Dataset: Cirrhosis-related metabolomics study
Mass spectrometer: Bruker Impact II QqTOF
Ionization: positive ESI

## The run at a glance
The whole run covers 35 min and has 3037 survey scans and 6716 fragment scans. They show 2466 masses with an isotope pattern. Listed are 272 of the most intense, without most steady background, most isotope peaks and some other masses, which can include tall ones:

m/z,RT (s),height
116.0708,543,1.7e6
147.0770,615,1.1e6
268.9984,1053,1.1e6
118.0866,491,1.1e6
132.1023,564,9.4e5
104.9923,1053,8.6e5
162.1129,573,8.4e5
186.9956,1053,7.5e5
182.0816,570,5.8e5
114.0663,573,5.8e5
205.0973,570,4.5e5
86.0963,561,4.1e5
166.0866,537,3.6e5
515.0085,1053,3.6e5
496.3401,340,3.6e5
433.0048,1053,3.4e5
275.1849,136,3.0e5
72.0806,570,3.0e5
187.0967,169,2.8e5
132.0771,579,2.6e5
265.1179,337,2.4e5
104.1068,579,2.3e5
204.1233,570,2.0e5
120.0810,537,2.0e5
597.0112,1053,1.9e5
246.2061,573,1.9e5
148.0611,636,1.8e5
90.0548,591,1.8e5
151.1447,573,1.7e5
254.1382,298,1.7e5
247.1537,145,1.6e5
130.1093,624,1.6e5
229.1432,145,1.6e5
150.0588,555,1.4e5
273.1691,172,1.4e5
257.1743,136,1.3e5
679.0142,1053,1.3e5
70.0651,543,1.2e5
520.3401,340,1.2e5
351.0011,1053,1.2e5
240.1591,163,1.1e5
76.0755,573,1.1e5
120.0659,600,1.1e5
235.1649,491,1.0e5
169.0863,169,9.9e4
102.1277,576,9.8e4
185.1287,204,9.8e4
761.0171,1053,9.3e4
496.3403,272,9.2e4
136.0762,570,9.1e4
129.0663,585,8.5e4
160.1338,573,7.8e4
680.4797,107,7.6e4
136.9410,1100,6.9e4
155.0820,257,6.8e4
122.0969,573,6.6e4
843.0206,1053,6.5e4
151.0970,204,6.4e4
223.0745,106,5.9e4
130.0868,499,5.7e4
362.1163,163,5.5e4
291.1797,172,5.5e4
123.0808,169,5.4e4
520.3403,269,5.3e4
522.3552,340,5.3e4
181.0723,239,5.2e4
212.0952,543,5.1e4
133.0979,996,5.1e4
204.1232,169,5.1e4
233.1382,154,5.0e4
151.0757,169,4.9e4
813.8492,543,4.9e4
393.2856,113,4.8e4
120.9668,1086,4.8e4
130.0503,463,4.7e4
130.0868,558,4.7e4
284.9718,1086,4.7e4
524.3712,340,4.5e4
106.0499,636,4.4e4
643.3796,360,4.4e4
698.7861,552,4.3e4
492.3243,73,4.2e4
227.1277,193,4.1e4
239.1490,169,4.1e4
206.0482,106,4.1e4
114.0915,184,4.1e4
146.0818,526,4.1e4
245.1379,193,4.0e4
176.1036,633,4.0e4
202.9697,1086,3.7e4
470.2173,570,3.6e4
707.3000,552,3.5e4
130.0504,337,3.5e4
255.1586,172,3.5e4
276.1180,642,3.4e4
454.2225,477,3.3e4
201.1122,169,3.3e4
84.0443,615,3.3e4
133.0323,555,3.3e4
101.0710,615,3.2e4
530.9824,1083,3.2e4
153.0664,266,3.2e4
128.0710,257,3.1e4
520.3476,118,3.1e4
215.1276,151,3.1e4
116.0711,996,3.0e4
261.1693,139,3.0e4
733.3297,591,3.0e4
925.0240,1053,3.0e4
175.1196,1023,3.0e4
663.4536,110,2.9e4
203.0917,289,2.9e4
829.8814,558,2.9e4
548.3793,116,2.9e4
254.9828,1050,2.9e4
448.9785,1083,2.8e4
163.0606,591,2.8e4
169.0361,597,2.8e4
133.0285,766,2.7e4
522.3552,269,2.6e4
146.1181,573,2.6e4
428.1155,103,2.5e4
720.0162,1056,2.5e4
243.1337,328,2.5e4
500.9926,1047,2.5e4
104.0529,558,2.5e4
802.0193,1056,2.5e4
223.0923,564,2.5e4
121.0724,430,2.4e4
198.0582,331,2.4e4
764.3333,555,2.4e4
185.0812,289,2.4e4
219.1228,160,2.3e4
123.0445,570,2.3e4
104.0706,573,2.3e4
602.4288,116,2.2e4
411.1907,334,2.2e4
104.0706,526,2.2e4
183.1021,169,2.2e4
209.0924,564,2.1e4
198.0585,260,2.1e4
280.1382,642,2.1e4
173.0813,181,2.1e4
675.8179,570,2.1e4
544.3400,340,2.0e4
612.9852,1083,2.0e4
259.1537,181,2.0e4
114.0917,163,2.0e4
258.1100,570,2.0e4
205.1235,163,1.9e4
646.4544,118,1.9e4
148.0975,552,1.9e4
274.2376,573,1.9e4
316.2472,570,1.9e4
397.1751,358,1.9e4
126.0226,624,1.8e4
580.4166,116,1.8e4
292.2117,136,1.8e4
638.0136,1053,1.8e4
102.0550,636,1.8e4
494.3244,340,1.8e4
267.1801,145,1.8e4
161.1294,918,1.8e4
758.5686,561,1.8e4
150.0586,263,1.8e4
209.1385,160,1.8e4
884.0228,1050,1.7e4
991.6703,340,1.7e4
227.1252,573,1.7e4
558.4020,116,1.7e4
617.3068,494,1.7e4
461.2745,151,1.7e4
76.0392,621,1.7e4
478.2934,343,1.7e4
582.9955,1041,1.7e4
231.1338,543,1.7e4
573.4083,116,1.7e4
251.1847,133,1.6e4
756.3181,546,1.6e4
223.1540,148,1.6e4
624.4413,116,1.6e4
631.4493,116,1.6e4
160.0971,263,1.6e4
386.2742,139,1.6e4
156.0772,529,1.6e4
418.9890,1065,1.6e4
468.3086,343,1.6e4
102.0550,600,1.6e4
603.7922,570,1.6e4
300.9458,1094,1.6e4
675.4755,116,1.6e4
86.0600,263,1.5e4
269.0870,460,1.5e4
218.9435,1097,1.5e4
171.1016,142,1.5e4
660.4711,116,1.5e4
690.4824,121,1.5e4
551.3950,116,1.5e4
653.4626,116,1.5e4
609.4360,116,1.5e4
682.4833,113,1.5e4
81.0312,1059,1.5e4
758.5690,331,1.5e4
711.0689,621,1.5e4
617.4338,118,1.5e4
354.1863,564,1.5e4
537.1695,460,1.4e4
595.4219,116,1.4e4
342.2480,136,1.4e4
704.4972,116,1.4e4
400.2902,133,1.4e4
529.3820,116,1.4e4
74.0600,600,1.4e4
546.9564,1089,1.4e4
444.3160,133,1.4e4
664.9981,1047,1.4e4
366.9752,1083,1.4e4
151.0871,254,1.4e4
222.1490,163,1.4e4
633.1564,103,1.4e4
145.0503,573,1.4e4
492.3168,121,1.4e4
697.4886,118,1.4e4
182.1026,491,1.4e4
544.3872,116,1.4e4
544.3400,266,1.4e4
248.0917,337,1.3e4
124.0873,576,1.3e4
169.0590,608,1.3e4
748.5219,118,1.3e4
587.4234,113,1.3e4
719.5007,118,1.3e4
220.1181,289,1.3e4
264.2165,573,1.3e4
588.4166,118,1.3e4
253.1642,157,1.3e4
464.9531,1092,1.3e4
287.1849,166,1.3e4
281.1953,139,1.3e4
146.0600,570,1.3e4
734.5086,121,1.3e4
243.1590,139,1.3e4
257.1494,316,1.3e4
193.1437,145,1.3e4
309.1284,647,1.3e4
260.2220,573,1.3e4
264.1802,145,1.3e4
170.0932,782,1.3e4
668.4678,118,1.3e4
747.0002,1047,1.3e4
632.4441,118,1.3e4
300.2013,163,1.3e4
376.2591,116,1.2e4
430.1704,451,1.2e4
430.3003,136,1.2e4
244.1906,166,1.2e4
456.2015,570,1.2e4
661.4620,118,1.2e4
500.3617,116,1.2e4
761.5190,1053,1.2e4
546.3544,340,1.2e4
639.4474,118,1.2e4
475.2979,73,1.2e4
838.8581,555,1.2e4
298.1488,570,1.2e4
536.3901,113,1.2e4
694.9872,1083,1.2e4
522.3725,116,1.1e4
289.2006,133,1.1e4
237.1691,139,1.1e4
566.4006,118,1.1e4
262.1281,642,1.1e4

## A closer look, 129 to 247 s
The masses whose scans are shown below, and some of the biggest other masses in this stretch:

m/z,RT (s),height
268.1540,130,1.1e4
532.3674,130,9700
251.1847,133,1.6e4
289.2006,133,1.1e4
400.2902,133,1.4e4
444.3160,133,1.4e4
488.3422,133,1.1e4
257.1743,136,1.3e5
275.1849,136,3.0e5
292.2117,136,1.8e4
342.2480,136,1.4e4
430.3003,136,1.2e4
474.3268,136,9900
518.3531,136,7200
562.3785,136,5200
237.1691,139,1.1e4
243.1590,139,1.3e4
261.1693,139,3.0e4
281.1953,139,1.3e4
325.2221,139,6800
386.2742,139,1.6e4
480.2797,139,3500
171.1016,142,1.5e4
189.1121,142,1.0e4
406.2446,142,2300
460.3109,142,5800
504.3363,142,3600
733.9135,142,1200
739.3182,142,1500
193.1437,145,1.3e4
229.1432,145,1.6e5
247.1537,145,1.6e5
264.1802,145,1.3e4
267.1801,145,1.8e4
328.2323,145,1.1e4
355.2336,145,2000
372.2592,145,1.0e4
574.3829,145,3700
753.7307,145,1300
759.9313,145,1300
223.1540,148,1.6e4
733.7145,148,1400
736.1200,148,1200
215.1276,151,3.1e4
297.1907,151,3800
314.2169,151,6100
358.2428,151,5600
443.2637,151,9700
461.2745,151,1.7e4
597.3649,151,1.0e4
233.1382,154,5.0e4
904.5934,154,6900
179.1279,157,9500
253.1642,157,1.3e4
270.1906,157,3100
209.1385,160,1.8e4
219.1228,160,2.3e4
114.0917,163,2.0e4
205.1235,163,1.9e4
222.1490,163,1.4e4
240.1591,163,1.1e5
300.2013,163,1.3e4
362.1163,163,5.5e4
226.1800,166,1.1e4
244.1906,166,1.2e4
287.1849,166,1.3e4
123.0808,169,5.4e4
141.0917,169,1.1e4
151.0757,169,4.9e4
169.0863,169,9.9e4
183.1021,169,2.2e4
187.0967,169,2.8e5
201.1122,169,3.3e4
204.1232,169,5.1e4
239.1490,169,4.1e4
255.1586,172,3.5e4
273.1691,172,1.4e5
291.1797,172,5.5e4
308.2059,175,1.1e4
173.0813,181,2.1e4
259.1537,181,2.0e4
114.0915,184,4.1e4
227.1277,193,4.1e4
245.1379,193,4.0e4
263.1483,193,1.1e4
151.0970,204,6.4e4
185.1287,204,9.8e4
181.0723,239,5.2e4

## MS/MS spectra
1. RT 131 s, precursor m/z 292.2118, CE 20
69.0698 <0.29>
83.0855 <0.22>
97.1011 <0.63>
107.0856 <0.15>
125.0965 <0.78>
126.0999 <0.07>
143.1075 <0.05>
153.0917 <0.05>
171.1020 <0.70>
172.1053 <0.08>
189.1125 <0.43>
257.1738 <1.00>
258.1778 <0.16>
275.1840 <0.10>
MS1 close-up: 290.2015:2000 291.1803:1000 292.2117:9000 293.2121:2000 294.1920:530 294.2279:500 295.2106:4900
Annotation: Tentatively neopentyl glycol azelate, CC(C)(CO)COC(=O)CCCCCCCC(=O)O (C14H26O5, [M+NH4]+). Likely class: Hydroxy acids and derivatives.
Peaks:
69.0698 = C5H9+
83.0855 = C6H11+
97.1011 = C7H13+
107.0856 = C8H11+
125.0965 = C8H13O+
143.1075 = C8H15O2+
153.0917 = C9H13O2+
189.1125 = C9H17O4+
257.1738 = C14H25O4+ loss of H2O + NH3
275.1840 = C14H27O5+ loss of NH3
Structure candidates for C14H26O5 [M+NH4]+, most likely first:
neopentyl glycol azelate, CC(C)(CO)COC(=O)CCCCCCCC(=O)O 54%
9-(5-hydroxypentoxy)-9-oxononanoic acid, O=C(O)CCCCCCCC(=O)OCCCCCO 4%
something else 42%

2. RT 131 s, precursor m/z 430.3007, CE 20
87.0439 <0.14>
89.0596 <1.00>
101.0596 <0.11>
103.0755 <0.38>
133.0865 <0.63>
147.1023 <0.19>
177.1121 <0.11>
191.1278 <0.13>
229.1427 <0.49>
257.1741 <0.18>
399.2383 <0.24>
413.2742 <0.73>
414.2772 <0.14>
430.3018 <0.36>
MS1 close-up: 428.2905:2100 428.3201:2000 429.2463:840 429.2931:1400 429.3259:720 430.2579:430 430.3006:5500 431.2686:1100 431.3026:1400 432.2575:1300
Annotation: C19H44NO9+; most likely C19H40O9 as [M+NH4]+. No structure assigned. Likely class: Organooxygen compounds.
Peaks:
87.0439 = C4H7O2+
89.0596 = C4H9O2+
101.0596 = C5H9O2+
103.0755 = C5H11O2+
133.0865 = C6H13O3+
147.1023 = C7H15O3+
177.1121 = C8H17O4+
191.1278 = C9H19O4+
229.1427 = C12H21O4+
413.2742 = C19H41O9+ loss of NH3
430.3018 = C19H44NO9+ (precursor)

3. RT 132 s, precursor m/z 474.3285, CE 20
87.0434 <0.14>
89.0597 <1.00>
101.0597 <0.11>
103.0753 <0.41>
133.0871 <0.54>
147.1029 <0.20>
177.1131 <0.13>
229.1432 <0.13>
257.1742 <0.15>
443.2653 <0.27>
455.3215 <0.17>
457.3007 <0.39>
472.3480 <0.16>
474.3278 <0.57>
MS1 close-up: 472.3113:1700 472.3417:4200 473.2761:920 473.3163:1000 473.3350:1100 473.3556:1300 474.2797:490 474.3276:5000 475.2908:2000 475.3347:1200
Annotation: C21H48NO10+; most likely C21H44O10 as [M+NH4]+. No structure assigned. Likely class: Organooxygen compounds.
Peaks:
87.0434 = C4H7O2+
89.0597 = C4H9O2+
101.0597 = C5H9O2+
103.0753 = C5H11O2+
133.0871 = C6H13O3+
147.1029 = C7H15O3+
177.1131 = C8H17O4+
229.1432 = C12H21O4+
257.1742 = C14H25O4+
457.3007 = C21H45O10+ loss of NH3
474.3278 = C21H48NO10+ (precursor)

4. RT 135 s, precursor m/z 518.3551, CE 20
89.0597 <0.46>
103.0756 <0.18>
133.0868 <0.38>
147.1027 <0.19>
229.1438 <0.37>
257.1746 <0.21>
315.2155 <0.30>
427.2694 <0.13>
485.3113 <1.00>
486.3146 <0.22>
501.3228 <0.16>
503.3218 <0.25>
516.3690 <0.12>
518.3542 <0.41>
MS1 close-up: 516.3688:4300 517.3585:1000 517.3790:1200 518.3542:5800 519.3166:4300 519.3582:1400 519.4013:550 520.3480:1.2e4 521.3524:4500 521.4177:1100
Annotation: Best ion formula, uncertain: C23H52NO11+. The call may need more than this one scan.

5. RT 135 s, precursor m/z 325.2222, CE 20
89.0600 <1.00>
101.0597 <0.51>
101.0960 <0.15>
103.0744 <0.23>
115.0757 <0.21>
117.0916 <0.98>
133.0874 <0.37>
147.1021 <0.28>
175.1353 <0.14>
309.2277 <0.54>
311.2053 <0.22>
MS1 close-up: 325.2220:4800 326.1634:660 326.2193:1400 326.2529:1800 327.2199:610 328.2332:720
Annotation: C15H33O7+; most likely C15H32O7 as [M+H]+. No structure assigned. Likely class: Organooxygen compounds.
Peaks:
89.0600 = C4H9O2+
101.0597 = C5H9O2+
101.0960 = C6H13O+
103.0744 = C5H11O2+
115.0757 = C6H11O2+
117.0916 = C6H13O2+
133.0874 = C6H13O3+
147.1021 = C7H15O3+
175.1353 = C9H19O3+
311.2053 = C14H31O7+ loss of CH2

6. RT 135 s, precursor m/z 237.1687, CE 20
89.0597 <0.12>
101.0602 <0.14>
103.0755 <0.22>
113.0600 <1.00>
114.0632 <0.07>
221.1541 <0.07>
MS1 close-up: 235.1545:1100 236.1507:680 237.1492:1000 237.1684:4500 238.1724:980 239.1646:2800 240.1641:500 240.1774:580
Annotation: Best ion formula, uncertain: C11H25O5+.
Peaks:
89.0597 = C4H9O2+
101.0602 = C5H9O2+
103.0755 = C5H11O2+
113.0600 = C6H9O2+

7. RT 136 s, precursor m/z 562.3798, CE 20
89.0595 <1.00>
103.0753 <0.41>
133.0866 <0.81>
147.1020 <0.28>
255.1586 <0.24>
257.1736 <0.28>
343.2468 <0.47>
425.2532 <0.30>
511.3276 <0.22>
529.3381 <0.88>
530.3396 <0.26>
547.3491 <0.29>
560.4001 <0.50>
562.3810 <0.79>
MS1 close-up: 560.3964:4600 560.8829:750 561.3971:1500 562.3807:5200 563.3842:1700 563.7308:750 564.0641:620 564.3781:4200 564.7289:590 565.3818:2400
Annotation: C25H56NO12+; most likely C25H52O12 as [M+NH4]+. No structure assigned. Likely class: Organooxygen compounds. This scan alone may not settle the call.
Peaks:
89.0595 = C4H9O2+
103.0753 = C5H11O2+
133.0866 = C6H13O3+
147.1020 = C7H15O3+
255.1586 = C14H23O4+
257.1736 = C14H25O4+
562.3810 = C25H56NO12+ (precursor)
Structure candidates for C25H52O12 [M+NH4]+, most likely first:
CC(C)OCCOCCOCCOCCOCCOCCOCCOCCOCCOCCOCCO 5%
CCOCCOCCOCCOCCOCCOCCOCCOCCOCCOCCOCCOC 4%
CC(COCCOCCOCCOCCOCCO)OCC(C)OCC(C)OCCOCCOCCO (in silico) 4%
something else 87%

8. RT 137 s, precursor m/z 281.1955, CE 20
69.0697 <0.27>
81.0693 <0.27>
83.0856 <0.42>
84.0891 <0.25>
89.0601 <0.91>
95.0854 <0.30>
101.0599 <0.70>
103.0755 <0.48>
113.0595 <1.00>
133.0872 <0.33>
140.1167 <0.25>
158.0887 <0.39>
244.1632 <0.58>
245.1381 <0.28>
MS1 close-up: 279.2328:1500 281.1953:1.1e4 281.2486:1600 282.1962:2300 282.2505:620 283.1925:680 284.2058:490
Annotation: C13H29O6+; most likely C13H28O6 as [M+H]+. No structure assigned. Likely class: Organooxygen compounds. Another ion of the same compound would help confirm this.
Peaks:
69.0697 = C5H9+
81.0693 = C6H9+
83.0856 = C6H11+
89.0601 = C4H9O2+
95.0854 = C7H11+
101.0599 = C5H9O2+
103.0755 = C5H11O2+
113.0595 = C6H9O2+
133.0872 = C6H13O3+

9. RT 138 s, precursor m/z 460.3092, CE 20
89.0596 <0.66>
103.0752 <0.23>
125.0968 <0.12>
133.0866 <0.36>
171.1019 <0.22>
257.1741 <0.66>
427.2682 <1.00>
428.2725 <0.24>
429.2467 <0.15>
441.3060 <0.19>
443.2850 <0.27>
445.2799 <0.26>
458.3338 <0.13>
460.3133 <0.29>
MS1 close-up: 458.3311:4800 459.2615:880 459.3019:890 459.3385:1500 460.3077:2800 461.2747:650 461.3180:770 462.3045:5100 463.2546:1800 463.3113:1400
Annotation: Best ion formula, uncertain: C20H46NO10+. Much of the strong signal is not assigned to this ion.

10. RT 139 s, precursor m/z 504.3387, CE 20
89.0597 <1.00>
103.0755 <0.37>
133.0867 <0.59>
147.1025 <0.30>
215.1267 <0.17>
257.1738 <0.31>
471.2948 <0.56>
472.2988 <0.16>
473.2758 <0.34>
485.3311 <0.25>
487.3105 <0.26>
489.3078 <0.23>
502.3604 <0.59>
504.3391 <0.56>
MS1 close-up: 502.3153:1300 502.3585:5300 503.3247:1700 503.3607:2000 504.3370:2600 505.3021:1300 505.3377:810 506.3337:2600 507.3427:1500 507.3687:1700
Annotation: Best ion formula, uncertain: C22H50NO11+. The call may need more than this one scan.
Peaks:
89.0597 = C4H9O2+
103.0755 = C5H11O2+
133.0867 = C6H13O3+
147.1025 = C7H15O3+
215.1267 = C11H19O4+
257.1738 = C14H25O4+
487.3105 = C22H47O11+ loss of NH3
504.3391 = C22H50NO11+ (precursor)

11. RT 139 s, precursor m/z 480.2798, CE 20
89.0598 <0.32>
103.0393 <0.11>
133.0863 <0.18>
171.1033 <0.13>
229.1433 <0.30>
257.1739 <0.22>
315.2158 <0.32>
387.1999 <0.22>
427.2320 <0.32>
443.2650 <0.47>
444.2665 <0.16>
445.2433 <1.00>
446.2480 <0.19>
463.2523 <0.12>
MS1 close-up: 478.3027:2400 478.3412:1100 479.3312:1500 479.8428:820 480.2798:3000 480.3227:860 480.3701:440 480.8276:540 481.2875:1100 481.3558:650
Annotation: Best ion formula, uncertain: C22H42NO10+. The call may need more than this one scan.
Peaks:
89.0598 = C4H9O2+
103.0393 = C4H7O3+
133.0863 = C6H13O3+
171.1033 = C9H15O3+
229.1433 = C12H21O4+
257.1739 = C14H25O4+
315.2158 = C17H31O5+
387.1999 = C19H31O8+
427.2320 = C22H35O8+ loss of 2 H2O + NH3
445.2433 = C22H37O9+ loss of H2O + NH3
463.2523 = C22H39O10+ loss of NH3

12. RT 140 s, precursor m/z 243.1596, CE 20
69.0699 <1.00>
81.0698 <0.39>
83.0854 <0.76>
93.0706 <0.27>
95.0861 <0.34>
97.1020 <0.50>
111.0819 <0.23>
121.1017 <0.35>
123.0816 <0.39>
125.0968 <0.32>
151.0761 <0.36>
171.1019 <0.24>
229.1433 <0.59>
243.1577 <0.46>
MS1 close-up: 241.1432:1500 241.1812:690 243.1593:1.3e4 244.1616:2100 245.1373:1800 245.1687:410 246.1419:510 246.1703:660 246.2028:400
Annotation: C13H23O4+; most likely C13H22O4 as [M+H]+. No structure assigned. This scan alone may not settle the call.
Peaks:
69.0699 = C5H9+
81.0698 = C6H9+
83.0854 = C6H11+
93.0706 = C7H9+
95.0861 = C7H11+
97.1020 = C7H13+
111.0819 = C7H11O+
121.1017 = C9H13+
123.0816 = C8H11O+
125.0968 = C8H13O+
171.1019 = C9H15O3+ loss of C4H8O
229.1433 = C12H21O4+ loss of CH2
243.1577 = C13H23O4+ (precursor)

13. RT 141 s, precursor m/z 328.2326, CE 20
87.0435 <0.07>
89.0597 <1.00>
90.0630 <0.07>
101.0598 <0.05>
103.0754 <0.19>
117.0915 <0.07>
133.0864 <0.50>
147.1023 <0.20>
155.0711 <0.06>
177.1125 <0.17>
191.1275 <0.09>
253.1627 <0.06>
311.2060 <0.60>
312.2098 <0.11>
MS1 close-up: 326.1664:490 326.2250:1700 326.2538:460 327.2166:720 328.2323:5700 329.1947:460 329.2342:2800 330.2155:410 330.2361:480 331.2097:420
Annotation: Losses from the precursor: NH3 to 311.2060. Fragments with one fitting formula: 89.0597 C4H9O2+, 87.0435 C4H7O2+. Possible markers: 89.0597 (polyethylene glycol unit).

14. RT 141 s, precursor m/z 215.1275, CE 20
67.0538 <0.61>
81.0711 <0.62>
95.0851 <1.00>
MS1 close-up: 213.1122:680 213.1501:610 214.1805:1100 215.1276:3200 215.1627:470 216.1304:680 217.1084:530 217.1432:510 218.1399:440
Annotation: C11H19O4+; most likely C11H18O4 as [M+H]+. No structure assigned. This scan alone may not settle the call.
Peaks:
67.0538 = C5H7+
81.0711 = C6H9+
95.0851 = C7H11+

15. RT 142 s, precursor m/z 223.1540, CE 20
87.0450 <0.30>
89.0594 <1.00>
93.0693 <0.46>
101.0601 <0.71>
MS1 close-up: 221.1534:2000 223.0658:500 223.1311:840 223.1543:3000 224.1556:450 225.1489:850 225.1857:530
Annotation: The ion is C10H23O5+.
Peaks:
87.0450 = C4H7O2+
89.0594 = C4H9O2+
93.0693 = C7H9+
101.0601 = C5H9O2+

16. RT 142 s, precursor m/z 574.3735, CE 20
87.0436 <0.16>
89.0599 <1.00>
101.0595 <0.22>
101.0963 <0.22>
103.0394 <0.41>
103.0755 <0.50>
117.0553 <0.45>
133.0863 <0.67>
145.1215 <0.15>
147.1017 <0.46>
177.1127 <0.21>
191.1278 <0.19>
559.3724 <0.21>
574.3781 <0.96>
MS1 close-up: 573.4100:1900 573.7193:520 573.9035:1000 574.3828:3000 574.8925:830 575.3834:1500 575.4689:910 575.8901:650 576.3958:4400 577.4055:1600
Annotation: Candidate ion formulas, none certain: C33H52NO7+, score 0.37. Fragments with one fitting formula: 89.0599 C4H9O2+, 87.0436 C4H7O2+. Possible markers: 89.0599 (polyethylene glycol unit).

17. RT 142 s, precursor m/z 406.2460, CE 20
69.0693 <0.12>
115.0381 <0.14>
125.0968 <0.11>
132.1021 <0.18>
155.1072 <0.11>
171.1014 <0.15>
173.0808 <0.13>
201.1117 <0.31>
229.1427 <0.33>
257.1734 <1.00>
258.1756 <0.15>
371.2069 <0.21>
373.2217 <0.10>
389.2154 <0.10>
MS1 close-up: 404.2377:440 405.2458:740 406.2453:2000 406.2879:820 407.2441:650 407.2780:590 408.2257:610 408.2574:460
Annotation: Best ion formula, uncertain: C19H36NO8+.
Peaks:
69.0693 = C5H9+
115.0381 = C5H7O3+
125.0968 = C8H13O+
155.1072 = C9H15O2+
171.1014 = C9H15O3+
173.0808 = C8H13O4+
201.1117 = C10H17O4+
229.1427 = C12H21O4+
257.1734 = C14H25O4+
371.2069 = C19H31O7+ loss of H2O + NH3
389.2154 = C19H33O8+ loss of NH3
Structure candidates for C19H32O8 [M+NH4]+, most likely first:
CC(C)(COC(=O)CCCCCCCC(=O)O)COC(=O)CCCC(=O)O (in silico) 20%
something else 80%

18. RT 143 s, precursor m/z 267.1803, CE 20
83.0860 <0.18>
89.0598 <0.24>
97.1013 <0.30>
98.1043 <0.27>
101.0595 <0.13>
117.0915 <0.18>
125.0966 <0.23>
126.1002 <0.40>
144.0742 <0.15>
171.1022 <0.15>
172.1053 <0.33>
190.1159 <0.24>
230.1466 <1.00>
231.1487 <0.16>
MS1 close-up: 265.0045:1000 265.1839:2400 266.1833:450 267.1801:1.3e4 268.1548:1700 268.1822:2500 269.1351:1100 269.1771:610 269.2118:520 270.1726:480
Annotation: Best ion formula, uncertain: C12H27O6+. This scan alone may not settle the call. Much of the strong signal is not assigned to this ion.

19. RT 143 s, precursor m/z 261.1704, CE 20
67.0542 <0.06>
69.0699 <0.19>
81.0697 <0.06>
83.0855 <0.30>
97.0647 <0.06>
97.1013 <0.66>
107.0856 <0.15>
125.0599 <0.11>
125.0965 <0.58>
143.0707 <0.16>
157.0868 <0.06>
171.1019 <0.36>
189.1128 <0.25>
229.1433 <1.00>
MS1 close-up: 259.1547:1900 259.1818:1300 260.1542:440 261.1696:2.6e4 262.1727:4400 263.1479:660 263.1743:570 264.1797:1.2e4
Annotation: C13H25O5+; most likely C13H24O5 as [M+H]+. No structure assigned.
Peaks:
67.0542 = C5H7+
69.0699 = C5H9+
81.0697 = C6H9+
83.0855 = C6H11+
97.0647 = C6H9O+
97.1013 = C7H13+
107.0856 = C8H11+
125.0599 = C7H9O2+
125.0965 = C8H13O+
143.0707 = C7H11O3+
157.0868 = C8H13O3+
171.1019 = C9H15O3+ loss of C4H10O2
189.1128 = C9H17O4+ loss of C4H8O
229.1433 = C12H21O4+ loss of CH4O
Structure candidates for C13H24O5 [M+H]+, most likely first:
9-(4-hydroxybutoxy)-9-oxononanoic acid, O=C(O)CCCCCCCC(=O)OCCCCO 19%
COCCCOC(=O)CCCCCCCC(=O)O (in silico) 11%
9-(3-hydroxybutoxy)-9-oxononanoic acid, CC(O)CCOC(=O)CCCCCCCC(=O)O 4%
something else 66%

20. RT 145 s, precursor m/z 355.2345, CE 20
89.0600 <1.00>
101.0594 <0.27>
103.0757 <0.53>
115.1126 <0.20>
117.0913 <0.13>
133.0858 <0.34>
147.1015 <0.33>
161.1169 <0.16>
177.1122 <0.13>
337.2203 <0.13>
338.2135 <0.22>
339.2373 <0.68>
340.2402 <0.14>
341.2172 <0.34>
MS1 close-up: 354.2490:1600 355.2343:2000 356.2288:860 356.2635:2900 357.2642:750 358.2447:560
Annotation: Candidate ion formulas, none certain: C16H35O8+, score 0.52; C17H31N4O4+, score 0.40. If right, neutral C16H34O8, [M+H]+. Under C16H35O8+: fragment formulas: 341.2172 C15H33O8+, 337.2203 C16H33O7+, 177.1122 C8H17O4+, 161.1169 C8H17O3+, 147.1015 C7H15O3+, 133.0858 C6H13O3+, 117.0913 C6H13O2+, 115.1126 C7H15O+, 103.0757 C5H11O2+, 101.0594 C5H9O2+, 89.0600 C4H9O2+.

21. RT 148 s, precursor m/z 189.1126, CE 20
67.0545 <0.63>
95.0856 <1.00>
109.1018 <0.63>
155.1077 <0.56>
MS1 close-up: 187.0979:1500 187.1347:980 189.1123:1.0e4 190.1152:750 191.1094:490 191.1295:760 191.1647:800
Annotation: Comes out with scan 19, whose fragments include this mass, so it may be a piece broken off in the ion source. Without that clue: The ion is C9H17O4+. Another ion of the same compound would help confirm this.
Peaks:
67.0545 = C5H7+
95.0856 = C7H11+ loss of C2H6O4
109.1018 = C8H13+ loss of CH4O4

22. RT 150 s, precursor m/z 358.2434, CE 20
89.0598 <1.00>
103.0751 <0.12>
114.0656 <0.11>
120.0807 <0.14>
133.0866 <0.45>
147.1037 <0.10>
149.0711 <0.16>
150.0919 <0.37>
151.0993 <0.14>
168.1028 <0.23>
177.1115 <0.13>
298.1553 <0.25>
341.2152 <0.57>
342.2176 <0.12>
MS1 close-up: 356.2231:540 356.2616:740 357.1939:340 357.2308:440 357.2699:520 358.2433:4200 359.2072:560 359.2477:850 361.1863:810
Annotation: The ion is C15H36NO8+. Likely class: Organooxygen compounds. This scan alone may not settle the call.
Peaks:
89.0598 = C4H9O2+
103.0751 = C5H11O2+
133.0866 = C6H13O3+
147.1037 = C7H15O3+
150.0919 = C9H12NO+
168.1028 = C9H14NO2+
177.1115 = C8H17O4+
341.2152 = C15H33O8+ loss of NH3

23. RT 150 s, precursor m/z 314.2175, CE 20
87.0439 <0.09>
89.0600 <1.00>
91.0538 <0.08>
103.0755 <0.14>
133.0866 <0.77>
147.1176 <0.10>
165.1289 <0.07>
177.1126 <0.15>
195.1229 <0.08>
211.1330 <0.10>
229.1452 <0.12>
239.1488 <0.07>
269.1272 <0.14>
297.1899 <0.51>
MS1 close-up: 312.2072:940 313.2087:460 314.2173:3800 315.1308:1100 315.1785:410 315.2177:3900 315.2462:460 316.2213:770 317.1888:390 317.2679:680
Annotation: Losses from the precursor: NH3 to 297.1899. Fragments with one fitting formula: 89.0600 C4H9O2+, 87.0439 C4H7O2+. Possible markers: 89.0600 (polyethylene glycol unit).

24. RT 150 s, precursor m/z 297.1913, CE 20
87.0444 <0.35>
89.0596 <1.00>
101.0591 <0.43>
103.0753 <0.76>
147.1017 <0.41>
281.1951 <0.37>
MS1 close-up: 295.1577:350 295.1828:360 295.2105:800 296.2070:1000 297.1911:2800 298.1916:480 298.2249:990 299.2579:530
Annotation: Tentatively hexaethylene glycol monomethyl ether, COCCOCCOCCOCCOCCOCCO (C13H28O7, [M+H]+). Likely class: Organooxygen compounds.
Peaks:
87.0444 = C4H7O2+
89.0596 = C4H9O2+
101.0591 = C5H9O2+
103.0753 = C5H11O2+
147.1017 = C7H15O3+
Structure candidates for C13H28O7 [M+H]+, most likely first:
hexaethylene glycol monomethyl ether, COCCOCCOCCOCCOCCOCCO 65%
something else 35%

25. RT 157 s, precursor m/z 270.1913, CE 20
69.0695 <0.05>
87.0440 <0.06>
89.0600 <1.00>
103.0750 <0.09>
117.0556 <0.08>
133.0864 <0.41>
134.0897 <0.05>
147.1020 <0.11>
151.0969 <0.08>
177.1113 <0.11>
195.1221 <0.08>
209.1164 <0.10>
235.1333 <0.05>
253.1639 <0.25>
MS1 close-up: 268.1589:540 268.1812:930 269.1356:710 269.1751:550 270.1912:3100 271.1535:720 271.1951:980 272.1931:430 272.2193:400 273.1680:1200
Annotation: Losses from the precursor: NH3 to 253.1639.

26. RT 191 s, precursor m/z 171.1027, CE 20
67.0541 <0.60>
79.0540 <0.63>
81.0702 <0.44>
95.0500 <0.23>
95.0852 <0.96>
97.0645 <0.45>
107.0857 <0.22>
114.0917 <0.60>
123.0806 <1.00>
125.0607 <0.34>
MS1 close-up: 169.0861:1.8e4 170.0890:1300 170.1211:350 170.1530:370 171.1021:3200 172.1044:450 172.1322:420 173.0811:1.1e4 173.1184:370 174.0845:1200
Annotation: This mass peaks at the same time as that of scan 12, whose fragments include this mass, so it may be a piece formed before the scan. Without that clue: C9H15O3+; most likely C9H14O3 as [M+H]+. No structure assigned.
Peaks:
67.0541 = C5H7+
79.0540 = C6H7+ loss of C3H8O3
81.0702 = C6H9+ loss of C3H6O3
95.0500 = C6H7O+ loss of C3H8O2
95.0852 = C7H11+ loss of C2H4O3
97.0645 = C6H9O+ loss of C3H6O2
107.0857 = C8H11+ loss of CH2O2 + H2O
123.0806 = C8H11O+ loss of CH4O2
125.0607 = C7H9O2+ loss of C2H6O

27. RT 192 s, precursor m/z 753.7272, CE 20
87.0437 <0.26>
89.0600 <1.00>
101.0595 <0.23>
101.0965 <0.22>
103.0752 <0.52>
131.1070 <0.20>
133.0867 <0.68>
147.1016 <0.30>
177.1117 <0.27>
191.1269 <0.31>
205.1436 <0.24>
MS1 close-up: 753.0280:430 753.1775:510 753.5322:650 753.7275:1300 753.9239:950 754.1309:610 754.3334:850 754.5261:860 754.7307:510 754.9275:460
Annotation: Fragments with one fitting formula: 89.0600 C4H9O2+, 87.0437 C4H7O2+. Possible markers: 89.0600 (polyethylene glycol unit). The spectrum may be mixed.

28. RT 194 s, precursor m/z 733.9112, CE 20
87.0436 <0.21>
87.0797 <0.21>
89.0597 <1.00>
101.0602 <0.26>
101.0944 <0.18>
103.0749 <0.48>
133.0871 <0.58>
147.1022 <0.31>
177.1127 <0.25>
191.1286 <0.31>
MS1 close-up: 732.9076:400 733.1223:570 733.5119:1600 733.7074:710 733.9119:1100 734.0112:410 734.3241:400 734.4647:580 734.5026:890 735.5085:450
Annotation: Fragments with one fitting formula: 89.0597 C4H9O2+, 87.0436 C4H7O2+. Possible markers: 89.0597 (polyethylene glycol unit). The spectrum may be mixed.

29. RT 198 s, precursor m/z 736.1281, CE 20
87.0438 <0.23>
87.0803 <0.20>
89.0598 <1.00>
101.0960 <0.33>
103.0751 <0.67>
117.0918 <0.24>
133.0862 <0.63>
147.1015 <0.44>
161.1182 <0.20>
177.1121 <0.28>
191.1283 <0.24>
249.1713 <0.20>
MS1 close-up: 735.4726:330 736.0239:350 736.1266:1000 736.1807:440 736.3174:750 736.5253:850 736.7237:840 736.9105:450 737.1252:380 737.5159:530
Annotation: Candidate ion formulas, none certain: C31H31NO18P+, score 0.10. Fragments with one fitting formula: 89.0598 C4H9O2+, 87.0438 C4H7O2+. Possible markers: 89.0598 (polyethylene glycol unit). The spectrum may be mixed.

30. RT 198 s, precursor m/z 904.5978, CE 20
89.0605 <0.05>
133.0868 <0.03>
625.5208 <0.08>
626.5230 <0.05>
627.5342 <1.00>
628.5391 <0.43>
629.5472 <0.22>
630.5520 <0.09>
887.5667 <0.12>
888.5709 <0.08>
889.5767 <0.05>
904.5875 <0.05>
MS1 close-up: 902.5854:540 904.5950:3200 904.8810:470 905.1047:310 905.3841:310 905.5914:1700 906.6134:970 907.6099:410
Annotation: The ion is C47H87NO13P+. Likely class: Glycerophospholipids.
Peaks:
887.5667 = C47H84O13P+ loss of NH3
904.5875 = C47H87NO13P+ (precursor)

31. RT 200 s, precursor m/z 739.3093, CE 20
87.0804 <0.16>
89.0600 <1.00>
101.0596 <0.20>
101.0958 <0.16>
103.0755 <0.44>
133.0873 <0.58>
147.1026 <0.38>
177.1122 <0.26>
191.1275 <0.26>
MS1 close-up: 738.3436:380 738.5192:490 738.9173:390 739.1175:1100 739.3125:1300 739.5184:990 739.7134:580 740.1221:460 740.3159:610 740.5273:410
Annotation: Candidate ion formulas, none certain: C43H47O11+, score 0.21. Fragments with one fitting formula: 89.0600 C4H9O2+. Possible markers: 89.0600 (polyethylene glycol unit). The spectrum may be mixed.

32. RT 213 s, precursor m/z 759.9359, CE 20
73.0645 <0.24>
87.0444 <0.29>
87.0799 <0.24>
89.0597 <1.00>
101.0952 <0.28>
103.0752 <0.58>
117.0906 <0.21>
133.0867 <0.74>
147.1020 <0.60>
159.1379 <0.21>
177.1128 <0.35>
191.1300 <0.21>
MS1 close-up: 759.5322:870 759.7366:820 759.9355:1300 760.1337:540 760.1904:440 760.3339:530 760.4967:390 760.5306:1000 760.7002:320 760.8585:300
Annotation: Fragments with one fitting formula: 89.0597 C4H9O2+, 87.0444 C4H7O2+. Possible markers: 89.0597 (polyethylene glycol unit). The spectrum may be mixed.

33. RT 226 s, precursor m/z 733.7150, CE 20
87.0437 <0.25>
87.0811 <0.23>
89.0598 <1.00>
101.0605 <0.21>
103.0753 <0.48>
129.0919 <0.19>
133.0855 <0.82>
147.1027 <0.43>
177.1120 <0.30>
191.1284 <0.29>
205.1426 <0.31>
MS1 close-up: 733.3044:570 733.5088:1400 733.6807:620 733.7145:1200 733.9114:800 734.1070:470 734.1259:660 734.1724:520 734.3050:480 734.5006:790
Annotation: Fragments with one fitting formula: 89.0598 C4H9O2+, 87.0437 C4H7O2+. Possible markers: 89.0598 (polyethylene glycol unit). The spectrum may be mixed.

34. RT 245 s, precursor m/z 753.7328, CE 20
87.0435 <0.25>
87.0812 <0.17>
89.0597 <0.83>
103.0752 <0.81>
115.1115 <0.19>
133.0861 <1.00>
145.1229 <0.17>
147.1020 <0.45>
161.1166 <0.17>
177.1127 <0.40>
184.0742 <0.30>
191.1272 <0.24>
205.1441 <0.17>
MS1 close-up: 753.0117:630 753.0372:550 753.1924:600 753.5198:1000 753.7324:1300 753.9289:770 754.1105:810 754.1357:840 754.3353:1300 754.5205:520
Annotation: Fragments with one fitting formula: 89.0597 C4H9O2+, 87.0435 C4H7O2+. Possible markers: 89.0597 (polyethylene glycol unit). The spectrum may be mixed.

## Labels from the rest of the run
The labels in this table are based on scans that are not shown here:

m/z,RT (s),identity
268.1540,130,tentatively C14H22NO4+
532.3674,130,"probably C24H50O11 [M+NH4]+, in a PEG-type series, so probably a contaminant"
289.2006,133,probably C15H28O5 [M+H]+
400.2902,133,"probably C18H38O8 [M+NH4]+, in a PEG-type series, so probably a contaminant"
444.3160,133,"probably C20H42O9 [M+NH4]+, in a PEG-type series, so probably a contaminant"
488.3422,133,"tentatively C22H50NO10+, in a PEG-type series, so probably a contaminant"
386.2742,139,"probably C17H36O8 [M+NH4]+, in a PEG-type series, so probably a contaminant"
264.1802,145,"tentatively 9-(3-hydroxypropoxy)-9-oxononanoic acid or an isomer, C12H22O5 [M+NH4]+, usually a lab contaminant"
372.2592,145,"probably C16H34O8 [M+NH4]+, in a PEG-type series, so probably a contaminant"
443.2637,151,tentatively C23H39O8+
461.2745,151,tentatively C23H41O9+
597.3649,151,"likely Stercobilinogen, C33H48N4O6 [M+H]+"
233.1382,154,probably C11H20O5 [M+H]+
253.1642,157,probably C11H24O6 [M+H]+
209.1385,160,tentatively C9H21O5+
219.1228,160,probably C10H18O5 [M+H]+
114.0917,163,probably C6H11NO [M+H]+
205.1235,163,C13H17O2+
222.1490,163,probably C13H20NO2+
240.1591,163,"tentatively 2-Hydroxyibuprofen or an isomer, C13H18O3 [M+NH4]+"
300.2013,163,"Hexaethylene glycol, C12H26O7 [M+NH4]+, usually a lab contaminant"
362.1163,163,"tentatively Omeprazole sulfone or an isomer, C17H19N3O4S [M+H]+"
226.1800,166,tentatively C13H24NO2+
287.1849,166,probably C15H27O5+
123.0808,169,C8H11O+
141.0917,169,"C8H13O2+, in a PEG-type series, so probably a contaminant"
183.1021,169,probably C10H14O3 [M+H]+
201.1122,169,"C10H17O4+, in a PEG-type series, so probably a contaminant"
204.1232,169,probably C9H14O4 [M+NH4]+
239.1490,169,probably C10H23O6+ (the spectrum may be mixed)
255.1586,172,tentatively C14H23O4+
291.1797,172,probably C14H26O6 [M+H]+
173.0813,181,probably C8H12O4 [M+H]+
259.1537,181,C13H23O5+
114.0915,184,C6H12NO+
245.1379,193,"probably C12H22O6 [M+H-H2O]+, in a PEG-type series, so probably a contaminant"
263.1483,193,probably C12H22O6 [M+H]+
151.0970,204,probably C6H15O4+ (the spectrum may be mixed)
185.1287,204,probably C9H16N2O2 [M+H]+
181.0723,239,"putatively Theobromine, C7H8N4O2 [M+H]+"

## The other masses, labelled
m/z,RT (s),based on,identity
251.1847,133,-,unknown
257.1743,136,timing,"probably [M+H-H2O]+ of the molecule that gives 292.2117 (tentatively neopentyl glycol azelate), usually a lab contaminant"
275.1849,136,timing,"probably [M+H]+ of the molecule that gives 292.2117 (tentatively neopentyl glycol azelate), usually a lab contaminant"
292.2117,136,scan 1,"tentatively neopentyl glycol azelate, C14H26O5 [M+NH4]+, usually a lab contaminant"
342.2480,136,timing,"probably [M+NH4]+ of the molecule that gives 325.2221 (C15H32O7), in a PEG-type series, so probably a contaminant"
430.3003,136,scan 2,"probably C19H40O9 [M+NH4]+, in a PEG-type series, so probably a contaminant"
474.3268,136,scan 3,"probably C21H44O10 [M+NH4]+, in a PEG-type series, so probably a contaminant"
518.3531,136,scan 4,"tentatively C23H52NO11+, in a PEG-type series, so probably a contaminant"
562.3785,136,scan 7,"probably C25H52O12 [M+NH4]+, in a PEG-type series, so probably a contaminant"
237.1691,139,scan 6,"tentatively C11H25O5+, in a PEG-type series, so probably a contaminant"
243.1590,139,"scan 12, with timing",probably [M+H-H2O]+ of the molecule that gives 261.1693 (C13H24O5)
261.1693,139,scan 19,probably C13H24O5 [M+H]+
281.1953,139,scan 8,"probably C13H28O6 [M+H]+, in a PEG-type series, so probably a contaminant"
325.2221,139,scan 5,"probably C15H32O7 [M+H]+, in a PEG-type series, so probably a contaminant"
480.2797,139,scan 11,tentatively C22H42NO10+
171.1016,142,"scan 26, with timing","C9H15O3+, probably an in-source fragment of the molecule that gives 261.1693 (C13H24O5)"
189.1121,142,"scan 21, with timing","C9H17O4+, probably an in-source fragment of the molecule that gives 261.1693 (C13H24O5)"
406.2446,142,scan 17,tentatively C19H36NO8+
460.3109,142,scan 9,"tentatively C20H46NO10+ (the spectrum may be mixed), in a PEG-type series, so probably a contaminant"
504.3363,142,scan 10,"tentatively C22H50NO11+, in a PEG-type series, so probably a contaminant"
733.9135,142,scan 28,unknown
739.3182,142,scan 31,unknown
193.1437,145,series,"probably a PEG-type polymer or detergent, in a series with steps of C2H4O"
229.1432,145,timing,"probably [M+H-H2O]+ of the molecule that gives 264.1802 (tentatively 9-(3-hydroxypropoxy)-9-oxononanoic acid or an isomer), usually a lab contaminant"
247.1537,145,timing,"probably [M+H]+ of the molecule that gives 264.1802 (tentatively 9-(3-hydroxypropoxy)-9-oxononanoic acid or an isomer), usually a lab contaminant"
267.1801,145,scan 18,"tentatively C12H27O6+ (the spectrum may be mixed), in a PEG-type series, so probably a contaminant"
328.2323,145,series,"probably a PEG-type polymer or detergent, in a series with steps of C2H4O"
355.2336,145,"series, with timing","probably [M+H]+ of the molecule that gives 372.2592 (C16H34O8), in a PEG-type series, so probably a contaminant"
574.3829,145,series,"probably a PEG-type polymer or detergent, in a series with steps of C2H4O"
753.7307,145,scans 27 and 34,unknown
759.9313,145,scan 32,unknown
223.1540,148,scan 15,"C10H23O5+, in a PEG-type series, so probably a contaminant"
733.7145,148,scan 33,unknown
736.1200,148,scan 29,unknown
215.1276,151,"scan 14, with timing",probably [M+H-H2O]+ of the molecule that gives 233.1382 (C11H20O5)
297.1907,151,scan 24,"tentatively hexaethylene glycol monomethyl ether, C13H28O7 [M+H]+, usually a lab contaminant"
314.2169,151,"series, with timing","probably [M+NH4]+ of the molecule that gives 297.1907 (tentatively hexaethylene glycol monomethyl ether), usually a lab contaminant"
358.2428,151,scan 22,"probably C15H36NO8+, in a PEG-type series, so probably a contaminant"
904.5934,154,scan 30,C47H87NO13P+
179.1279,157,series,"probably a PEG-type polymer or detergent, in a series with steps of C2H4O"
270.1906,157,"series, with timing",probably [M+NH4]+ of the molecule that gives 253.1642 (C11H24O6)
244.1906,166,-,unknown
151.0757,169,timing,probably [M+H-2H2O]+ of the molecule that gives 204.1232 (C9H14O4)
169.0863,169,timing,probably [M+H-H2O]+ of the molecule that gives 204.1232 (C9H14O4)
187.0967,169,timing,probably [M+H]+ of the molecule that gives 204.1232 (C9H14O4)
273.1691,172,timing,probably [M+H-H2O]+ of the molecule that gives 291.1797 (C14H26O6)
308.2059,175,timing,probably [M+NH4]+ of the molecule that gives 291.1797 (C14H26O6)
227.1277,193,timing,probably [M+H-2H2O]+ of the molecule that gives 263.1483 (C12H22O6)

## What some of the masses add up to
- At 136 s, 3 masses probably come from one molecule, tentatively neopentyl glycol azelate (C14H26O5), usually a lab contaminant: 292.2117 [M+NH4]+, 275.1849 [M+H]+ and 257.1743 [M+H-H2O]+.
- At 139 s, 4 masses probably come from one molecule, C13H24O5: 261.1693 [M+H]+, 243.1590 [M+H-H2O]+, 171.1016 fragment and 189.1121 fragment.
- At 139 s, 2 masses probably come from one molecule, C15H32O7, in a PEG-type series, so probably a contaminant: 325.2221 [M+H]+ and 342.2480 [M+NH4]+.
- At 145 s, 3 masses probably come from one molecule, tentatively 9-(3-hydroxypropoxy)-9-oxononanoic acid or an isomer (C12H22O5), usually a lab contaminant: 264.1802 [M+NH4]+, 247.1537 [M+H]+ and 229.1432 [M+H-H2O]+.
- At 145 s, 2 masses probably come from one molecule, C16H34O8, in a PEG-type series, so probably a contaminant: 372.2592 [M+NH4]+ and 355.2336 [M+H]+.
- At 151 s, 2 masses probably come from one molecule, tentatively hexaethylene glycol monomethyl ether (C13H28O7), usually a lab contaminant: 297.1907 [M+H]+ and 314.2169 [M+NH4]+.
- At 154 s, 2 masses probably come from one molecule, C11H20O5: 233.1382 [M+H]+ and 215.1276 [M+H-H2O]+.
- At 157 s, 2 masses probably come from one molecule, C11H24O6: 253.1642 [M+H]+ and 270.1906 [M+NH4]+.
- At 169 s, 4 masses probably come from one molecule, C9H14O4: 204.1232 [M+NH4]+, 187.0967 [M+H]+, 169.0863 [M+H-H2O]+ and 151.0757 [M+H-2H2O]+.
- At 172 s, 3 masses probably come from one molecule, C14H26O6: 291.1797 [M+H]+, 308.2059 [M+NH4]+ and 273.1691 [M+H-H2O]+.
- At 193 s, 2 masses probably come from one molecule, C12H22O6: 263.1483 [M+H]+ and 227.1277 [M+H-2H2O]+.